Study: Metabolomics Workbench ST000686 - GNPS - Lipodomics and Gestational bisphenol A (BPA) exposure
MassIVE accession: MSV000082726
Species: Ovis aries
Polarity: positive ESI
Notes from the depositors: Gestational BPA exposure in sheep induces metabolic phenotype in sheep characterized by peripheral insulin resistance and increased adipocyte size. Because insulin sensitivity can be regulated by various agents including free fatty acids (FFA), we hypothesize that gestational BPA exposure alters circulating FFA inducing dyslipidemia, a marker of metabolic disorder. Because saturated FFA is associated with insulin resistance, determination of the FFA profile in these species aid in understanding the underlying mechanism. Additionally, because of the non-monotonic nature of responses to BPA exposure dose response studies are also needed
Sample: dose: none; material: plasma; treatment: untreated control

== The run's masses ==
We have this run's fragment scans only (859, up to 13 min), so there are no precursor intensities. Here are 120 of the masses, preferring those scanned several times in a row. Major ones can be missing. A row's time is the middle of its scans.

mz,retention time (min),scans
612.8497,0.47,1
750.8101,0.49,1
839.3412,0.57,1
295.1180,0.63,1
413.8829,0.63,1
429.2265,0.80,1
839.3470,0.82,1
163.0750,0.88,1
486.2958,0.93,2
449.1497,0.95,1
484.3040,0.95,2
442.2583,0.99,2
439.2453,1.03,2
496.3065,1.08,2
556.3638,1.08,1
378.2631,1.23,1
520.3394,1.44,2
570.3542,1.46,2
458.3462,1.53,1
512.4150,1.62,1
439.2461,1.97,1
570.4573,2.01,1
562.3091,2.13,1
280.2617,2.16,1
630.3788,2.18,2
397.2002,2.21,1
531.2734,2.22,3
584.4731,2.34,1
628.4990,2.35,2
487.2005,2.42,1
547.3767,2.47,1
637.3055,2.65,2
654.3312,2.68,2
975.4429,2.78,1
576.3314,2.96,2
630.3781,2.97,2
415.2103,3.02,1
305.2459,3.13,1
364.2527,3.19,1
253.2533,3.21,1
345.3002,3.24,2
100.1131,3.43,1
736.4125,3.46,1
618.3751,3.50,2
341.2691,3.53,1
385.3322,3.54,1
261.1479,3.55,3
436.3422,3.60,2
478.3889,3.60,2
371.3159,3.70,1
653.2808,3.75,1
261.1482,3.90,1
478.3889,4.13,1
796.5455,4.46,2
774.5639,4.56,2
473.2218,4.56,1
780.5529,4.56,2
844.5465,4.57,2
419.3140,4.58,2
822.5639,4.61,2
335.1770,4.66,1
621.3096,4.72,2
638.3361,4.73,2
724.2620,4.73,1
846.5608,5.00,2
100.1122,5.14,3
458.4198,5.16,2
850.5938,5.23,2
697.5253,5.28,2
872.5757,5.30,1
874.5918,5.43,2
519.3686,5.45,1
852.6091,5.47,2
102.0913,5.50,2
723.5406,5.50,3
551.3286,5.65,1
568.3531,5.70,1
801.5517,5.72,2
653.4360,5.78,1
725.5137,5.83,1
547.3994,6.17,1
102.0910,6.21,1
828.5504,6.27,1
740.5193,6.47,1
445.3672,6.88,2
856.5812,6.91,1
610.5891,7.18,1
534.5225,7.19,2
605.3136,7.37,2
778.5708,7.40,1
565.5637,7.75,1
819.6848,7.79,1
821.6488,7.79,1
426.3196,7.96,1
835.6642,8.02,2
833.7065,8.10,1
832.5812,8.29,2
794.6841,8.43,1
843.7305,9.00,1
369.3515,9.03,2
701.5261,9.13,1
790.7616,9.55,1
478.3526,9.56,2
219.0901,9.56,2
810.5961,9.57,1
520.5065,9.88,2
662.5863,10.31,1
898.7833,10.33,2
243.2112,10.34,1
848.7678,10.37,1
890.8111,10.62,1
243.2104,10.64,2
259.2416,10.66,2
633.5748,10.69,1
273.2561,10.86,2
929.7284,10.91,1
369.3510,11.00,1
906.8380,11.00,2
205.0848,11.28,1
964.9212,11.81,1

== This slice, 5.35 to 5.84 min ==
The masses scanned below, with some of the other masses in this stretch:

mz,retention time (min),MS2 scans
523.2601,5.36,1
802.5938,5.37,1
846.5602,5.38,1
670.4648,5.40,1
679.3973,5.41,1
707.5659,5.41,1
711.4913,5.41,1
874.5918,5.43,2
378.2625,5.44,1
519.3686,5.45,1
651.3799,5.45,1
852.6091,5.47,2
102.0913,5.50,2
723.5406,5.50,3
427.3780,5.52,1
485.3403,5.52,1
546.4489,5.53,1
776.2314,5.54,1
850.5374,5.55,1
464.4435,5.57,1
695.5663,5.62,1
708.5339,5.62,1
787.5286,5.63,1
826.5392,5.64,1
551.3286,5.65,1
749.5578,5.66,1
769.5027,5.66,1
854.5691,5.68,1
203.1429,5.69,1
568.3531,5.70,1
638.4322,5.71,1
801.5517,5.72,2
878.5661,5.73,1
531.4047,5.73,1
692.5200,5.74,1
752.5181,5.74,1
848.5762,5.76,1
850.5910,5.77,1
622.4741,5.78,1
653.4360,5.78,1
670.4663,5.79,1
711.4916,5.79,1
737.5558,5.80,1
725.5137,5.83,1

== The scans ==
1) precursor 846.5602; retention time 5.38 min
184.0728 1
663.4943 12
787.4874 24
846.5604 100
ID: Lipid PC 38:5;O (C46H82NO9P, [M+Na]+); chains and positions are not fixed.
Fragment ions:
  846.5604: C46H82NNaO9P+ (precursor)
  787.4874: C43H73NaO9P+ (loss of C3H9N)

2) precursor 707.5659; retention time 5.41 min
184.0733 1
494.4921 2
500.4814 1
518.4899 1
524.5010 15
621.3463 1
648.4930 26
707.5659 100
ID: Ranked ion formulas (unconfirmed): C38H80N2O7P+ 0.11. Precursor loses C3H9N to 648.4930.

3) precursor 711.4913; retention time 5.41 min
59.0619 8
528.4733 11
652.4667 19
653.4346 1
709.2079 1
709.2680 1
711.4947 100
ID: Ion formula probably C42H67N2O7+. This ion alone may not settle the call.

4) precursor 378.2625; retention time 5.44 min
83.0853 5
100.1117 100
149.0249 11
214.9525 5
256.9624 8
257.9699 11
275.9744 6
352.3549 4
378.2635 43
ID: Likely formula C22H35NO4 ([M+H]+, ion C22H36NO4+). Likely class: Benzene and substituted derivatives.
Fragment ions:
  378.2635: C22H36NO4+ (precursor)
  100.1117: C6H14N+
  83.0853: C6H11+

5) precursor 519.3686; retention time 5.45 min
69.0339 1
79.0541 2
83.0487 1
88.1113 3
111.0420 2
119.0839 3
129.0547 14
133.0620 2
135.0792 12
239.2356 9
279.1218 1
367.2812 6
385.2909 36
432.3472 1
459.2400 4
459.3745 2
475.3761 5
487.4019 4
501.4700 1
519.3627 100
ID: Small ions: 88.1113 C5H14N+, 79.0541 C6H7+.

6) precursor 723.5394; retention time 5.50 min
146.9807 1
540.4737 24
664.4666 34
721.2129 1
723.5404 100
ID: Tentatively the lipid SM 34:2;O2 (C39H77N2O6P, [M+Na]+).
Fragment ions:
  723.5404: C39H77N2NaO6P+ (precursor)
  664.4666: C36H68NNaO6P+ (loss of C3H9N)

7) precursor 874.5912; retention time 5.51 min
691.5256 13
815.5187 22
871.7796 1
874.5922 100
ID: Likely the lipid PC 40:5;O (C48H86NO9P, [M+Na]+).
Fragment ions:
  874.5922: C48H86NNaO9P+ (precursor)
  815.5187: C45H77NaO9P+ (loss of C3H9N)

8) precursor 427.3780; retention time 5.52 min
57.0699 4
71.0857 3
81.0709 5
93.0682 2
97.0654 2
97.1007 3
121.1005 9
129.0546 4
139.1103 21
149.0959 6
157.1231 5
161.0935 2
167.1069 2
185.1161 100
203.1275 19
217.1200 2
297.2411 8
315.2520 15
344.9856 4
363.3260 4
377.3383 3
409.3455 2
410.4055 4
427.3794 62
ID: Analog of Bis(2-ethylhexyl) nonanedioate (CCCCC(CC)COC(=O)CCCCCCCC(=O)OCC(CC)CCCC); mass difference +14.0157, +CH2. So [M+H]+ of C26H50O4. Treat the relationship as a lead only.
Fragment ions:
  427.3794: C26H51O4+ (precursor)
  185.1161: C10H17O3+
  167.1069: C10H15O2+
  157.1231: C9H17O2+
  149.0959: C10H13O+
  139.1103: C9H15O+
  129.0546: C6H9O3+
  121.1005: C9H13+
  97.1007: C7H13+
  71.0857: C5H11+
  57.0699: C4H9+

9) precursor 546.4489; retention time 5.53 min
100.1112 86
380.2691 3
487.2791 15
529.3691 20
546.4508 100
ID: Ranked ion formulas (unconfirmed): C34H60NO4+ 0.16. Small ions: 100.1112 C6H14N+.

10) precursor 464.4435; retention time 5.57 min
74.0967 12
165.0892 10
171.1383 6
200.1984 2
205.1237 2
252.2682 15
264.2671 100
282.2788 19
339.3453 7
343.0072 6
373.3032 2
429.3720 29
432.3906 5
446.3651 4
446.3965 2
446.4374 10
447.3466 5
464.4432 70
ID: The fragments point to ceramide: Cer 18:1;O2/12:0, C30H59NO3, [M+H-H2O]+. Double-bond positions are not determined.
Fragment ions:
  464.4432: C30H58NO2+ (precursor)
  446.4374: C30H56NO+ (loss of H2O)
  282.2788: C18H36NO+
  264.2671: C18H34N+
  252.2682: C17H34N+
  171.1383: C10H19O2+
  74.0967: C4H12N+

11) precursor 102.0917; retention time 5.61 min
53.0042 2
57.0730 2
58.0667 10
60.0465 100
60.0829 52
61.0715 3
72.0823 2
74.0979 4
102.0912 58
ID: Ion formula probably C5H12NO+.

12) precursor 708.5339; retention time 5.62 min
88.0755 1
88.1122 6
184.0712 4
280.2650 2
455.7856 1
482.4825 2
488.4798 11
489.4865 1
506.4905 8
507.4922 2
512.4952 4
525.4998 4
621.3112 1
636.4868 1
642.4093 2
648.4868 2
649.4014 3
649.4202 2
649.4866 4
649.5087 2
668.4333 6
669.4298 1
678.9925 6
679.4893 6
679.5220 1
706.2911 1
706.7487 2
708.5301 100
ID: Ranked ion formulas (unconfirmed): C48H70NO3+ 0.18. Small ions: 88.1122 C5H14N+, 88.0755 C4H10NO+.

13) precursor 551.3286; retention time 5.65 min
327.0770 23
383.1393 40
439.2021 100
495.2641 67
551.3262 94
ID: Tentatively bis(2,4-ditert-butylphenyl) phenyl phosphate, CC(C)(C)c1ccc(OP(=O)(Oc2ccccc2)Oc2ccc(C(C)(C)C)cc2C(C)(C)C)c(C(C)(C)C)c1 (C34H47O4P, [M+H]+). Likely class: Organic phosphoric acids and derivatives.
Fragment ions:
  551.3262: C34H48O4P+ (precursor)
  495.2641: C30H40O4P+ (loss of C4H8)
  439.2021: C26H32O4P+
  383.1393: C22H24O4P+
  327.0770: C18H16O4P+
Possible structures for C34H47O4P [M+H]+ (probability):
  bis(2,4-ditert-butylphenyl) phenyl phosphate, CC(C)(C)c1ccc(OP(=O)(Oc2ccccc2)Oc2ccc(C(C)(C)C)cc2C(C)(C)C)c(C(C)(C)C)c1 0.55
  other 0.45

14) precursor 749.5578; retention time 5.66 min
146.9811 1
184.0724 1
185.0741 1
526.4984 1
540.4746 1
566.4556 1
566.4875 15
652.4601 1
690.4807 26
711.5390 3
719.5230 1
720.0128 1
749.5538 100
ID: Likely formula C41H79N2O6P ([M+Na]+, ion C41H79N2NaO6P+). Likely class: Sphingolipids.
Fragment ions:
  749.5538: C41H79N2NaO6P+ (precursor)
  690.4807: C38H70NNaO6P+ (loss of C3H9N)

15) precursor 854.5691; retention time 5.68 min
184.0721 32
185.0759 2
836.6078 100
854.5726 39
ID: Ion formula probably C50H81NO8P+.

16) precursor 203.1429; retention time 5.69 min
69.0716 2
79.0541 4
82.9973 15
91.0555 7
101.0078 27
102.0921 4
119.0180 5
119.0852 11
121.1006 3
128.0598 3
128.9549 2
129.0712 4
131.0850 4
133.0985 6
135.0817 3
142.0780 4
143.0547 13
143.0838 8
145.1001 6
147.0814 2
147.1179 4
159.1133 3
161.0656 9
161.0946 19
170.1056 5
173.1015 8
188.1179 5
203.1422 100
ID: Ion formula probably C14H19O+. Possibly formed in the source.

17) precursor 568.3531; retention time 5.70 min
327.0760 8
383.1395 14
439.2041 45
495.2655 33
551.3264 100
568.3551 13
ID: Comes out with scan 13, and the two masses fit one molecule, C34H47O4P, as [M+H]+ there and [M+NH4]+ here. That would make the ion C34H51NO4P+.
Fragment ions:
  568.3551: C34H51NO4P+ (precursor)
  551.3264: C34H48O4P+ (loss of NH3)
  495.2655: C30H40O4P+ (loss of C4H11N)
  439.2041: C26H32O4P+
  383.1395: C22H24O4P+
  327.0760: C18H16O4P+
Possible structures for C34H47O4P [M+NH4]+ (probability):
  bis(2,4-ditert-butylphenyl) phenyl phosphate, CC(C)(C)c1ccc(OP(=O)(Oc2ccccc2)Oc2ccc(C(C)(C)C)cc2C(C)(C)C)c(C(C)(C)C)c1 0.22
  CC(C)(C)c1ccc(OP(=O)(Oc2ccc(C(C)(C)C)cc2)Oc2ccc(C(C)(C)C)cc2C(C)(C)C)cc1 (in silico) 0.12
  other 0.66

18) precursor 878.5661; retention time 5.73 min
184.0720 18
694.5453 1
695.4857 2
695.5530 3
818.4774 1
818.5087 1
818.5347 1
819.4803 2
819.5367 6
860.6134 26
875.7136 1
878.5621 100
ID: phosphatidylcholine; PC 44:12; C52H80NO8P; [M+H]+.
Fragment ions:
  878.5621: C52H81NO8P+ (precursor)
  819.5367: C50H76O7P+ (loss of C2H5NO)
  695.5530: C45H76O3P+
  184.0720: C5H15NO4P+

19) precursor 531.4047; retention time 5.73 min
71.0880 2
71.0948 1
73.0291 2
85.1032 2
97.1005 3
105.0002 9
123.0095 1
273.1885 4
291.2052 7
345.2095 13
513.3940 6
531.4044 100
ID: Likely formula C30H58O5S ([M+H]+, ion C30H59O5S+). Likely class: Carboxylic acids and derivatives.
Fragment ions:
  531.4044: C30H59O5S+ (precursor)
  513.3940: C30H57O4S+ (loss of H2O)
  345.2095: C18H33O4S+
  273.1885: C15H29O2S+
  105.0002: C3H5O2S+
  97.1005: C7H13+
  73.0291: C3H5O2+
Possible structures for C30H58O5S [M+H]+ (probability):
  CCCCCCCCCCCCOC(=O)CCSCCC(=O)OCCCCCCCCCCCCO (in silico) 0.14
  Didodecyl 3,3'-sulphinylbispropionate, CCCCCCCCCCCCOC(=O)CC[S+]([O-])CCC(=O)OCCCCCCCCCCCC 0.13
  CCCCCCCCCCCCOC(=O)CCSCCC(=O)OCCCCCCC(O)CCCCC 0.08
  other 0.65

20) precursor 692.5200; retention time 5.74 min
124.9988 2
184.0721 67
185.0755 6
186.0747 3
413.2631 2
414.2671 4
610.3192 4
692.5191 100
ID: Fragments are those of a phosphatidylcholine. Mass fits PC 29:0, C37H74NO8P, as [M+H]+.
Fragment ions:
  692.5191: C37H75NO8P+ (precursor)
  184.0721: C5H15NO4P+

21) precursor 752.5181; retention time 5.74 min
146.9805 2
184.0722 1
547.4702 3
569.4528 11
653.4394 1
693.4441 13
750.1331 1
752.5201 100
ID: Likely formula C40H76NO8P ([M+Na]+, ion C40H76NNaO8P+). Likely class: Glycerophospholipids.
Fragment ions:
  752.5201: C40H76NNaO8P+ (precursor)
  693.4441: C37H67NaO8P+ (loss of C3H9N)
  146.9805: C2H5NaO4P+

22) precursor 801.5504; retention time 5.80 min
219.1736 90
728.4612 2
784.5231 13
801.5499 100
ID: Tentatively Irganox 3114, CC(C)(C)c1cc(Cn2c(=O)n(Cc3cc(C(C)(C)C)c(O)c(C(C)(C)C)c3)c(=O)n(Cc3cc(C(C)(C)C)c(O)c(C(C)(C)C)c3)c2=O)cc(C(C)(C)C)c1O (C48H69N3O6, [M+NH4]+). Likely class: Benzene and substituted derivatives.
Fragment ions:
  801.5499: C48H73N4O6+ (precursor)
  784.5231: C48H70N3O6+ (loss of NH3)
  219.1736: C15H23O+
Possible structures for C48H69N3O6 [M+NH4]+ (probability):
  Irganox 3114, CC(C)(C)c1cc(Cn2c(=O)n(Cc3cc(C(C)(C)C)c(O)c(C(C)(C)C)c3)c(=O)n(Cc3cc(C(C)(C)C)c(O)c(C(C)(C)C)c3)c2=O)cc(C(C)(C)C)c1O 0.65
  other 0.35

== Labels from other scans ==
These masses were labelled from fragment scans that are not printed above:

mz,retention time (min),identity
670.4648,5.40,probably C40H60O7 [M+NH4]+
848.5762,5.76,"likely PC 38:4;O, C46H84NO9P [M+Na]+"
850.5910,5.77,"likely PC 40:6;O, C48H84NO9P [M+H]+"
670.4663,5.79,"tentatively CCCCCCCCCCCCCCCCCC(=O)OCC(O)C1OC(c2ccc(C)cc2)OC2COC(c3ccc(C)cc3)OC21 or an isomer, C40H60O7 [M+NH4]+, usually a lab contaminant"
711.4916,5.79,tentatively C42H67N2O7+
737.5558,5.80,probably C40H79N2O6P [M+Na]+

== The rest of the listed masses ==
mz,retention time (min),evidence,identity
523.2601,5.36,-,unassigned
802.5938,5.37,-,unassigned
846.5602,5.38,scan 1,"PC 38:5;O, C46H82NO9P [M+Na]+"
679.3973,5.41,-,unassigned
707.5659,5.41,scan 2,unassigned
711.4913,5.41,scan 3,tentatively C42H67N2O7+
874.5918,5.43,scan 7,"likely PC 40:5;O, C48H86NO9P [M+Na]+"
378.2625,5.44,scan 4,probably C22H35NO4 [M+H]+
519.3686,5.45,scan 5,unassigned
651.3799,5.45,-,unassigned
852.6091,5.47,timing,probably [M+H]+ of the molecule that gives 874.5918 (likely PC 40:5;O)
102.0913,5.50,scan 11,tentatively C5H12NO+
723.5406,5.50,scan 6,"tentatively SM 34:2;O2, C39H77N2O6P [M+Na]+"
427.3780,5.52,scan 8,probably C26H50O4 [M+H]+
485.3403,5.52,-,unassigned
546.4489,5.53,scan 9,unassigned
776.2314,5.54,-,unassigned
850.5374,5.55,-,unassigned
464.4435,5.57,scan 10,"Cer 18:1;O2/12:0, C30H59NO3 [M+H-H2O]+"
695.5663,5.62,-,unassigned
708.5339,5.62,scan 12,unassigned
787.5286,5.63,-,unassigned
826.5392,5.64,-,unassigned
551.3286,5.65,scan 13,"tentatively bis(2,4-ditert-butylphenyl) phenyl phosphate, C34H47O4P [M+H]+, usually a lab contaminant"
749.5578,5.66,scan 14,probably C41H79N2O6P [M+Na]+
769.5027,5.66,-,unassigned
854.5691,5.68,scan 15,tentatively C50H81NO8P+
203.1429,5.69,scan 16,tentatively C14H19O+
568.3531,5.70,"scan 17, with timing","probably [M+NH4]+ of the molecule that gives 551.3286 (tentatively bis(2,4-ditert-butylphenyl) phenyl phosphate), usually a lab contaminant"
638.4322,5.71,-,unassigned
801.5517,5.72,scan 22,"tentatively Irganox 3114, C48H69N3O6 [M+NH4]+, usually a lab contaminant"
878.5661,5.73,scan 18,"PC 44:12, C52H80NO8P [M+H]+"
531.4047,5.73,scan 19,probably C30H58O5S [M+H]+
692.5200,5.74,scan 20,"PC 29:0, C37H74NO8P [M+H]+"
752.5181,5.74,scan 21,probably C40H76NO8P [M+Na]+
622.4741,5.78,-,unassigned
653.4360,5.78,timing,"probably [M+H]+ of the molecule that gives 670.4663 (C40H60O7), usually a lab contaminant"
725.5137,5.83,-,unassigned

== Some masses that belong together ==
- At 5.43 min, 2 masses probably come from one molecule, likely PC 40:5;O (C48H86NO9P): 874.5918 [M+Na]+ and 852.6091 [M+H]+.
- At 5.65 min, 2 masses probably come from one molecule, tentatively bis(2,4-ditert-butylphenyl) phenyl phosphate (C34H47O4P), usually a lab contaminant: 551.3286 [M+H]+ and 568.3531 [M+NH4]+.
- At 5.79 min, 2 masses probably come from one molecule, tentatively CCCCCCCCCCCCCCCCCC(=O)OCC(O)C1OC(c2ccc(C)cc2)OC2COC(c3ccc(C)cc3)OC21 or an isomer (C40H60O7), usually a lab contaminant: 670.4663 [M+NH4]+ and 653.4360 [M+H]+.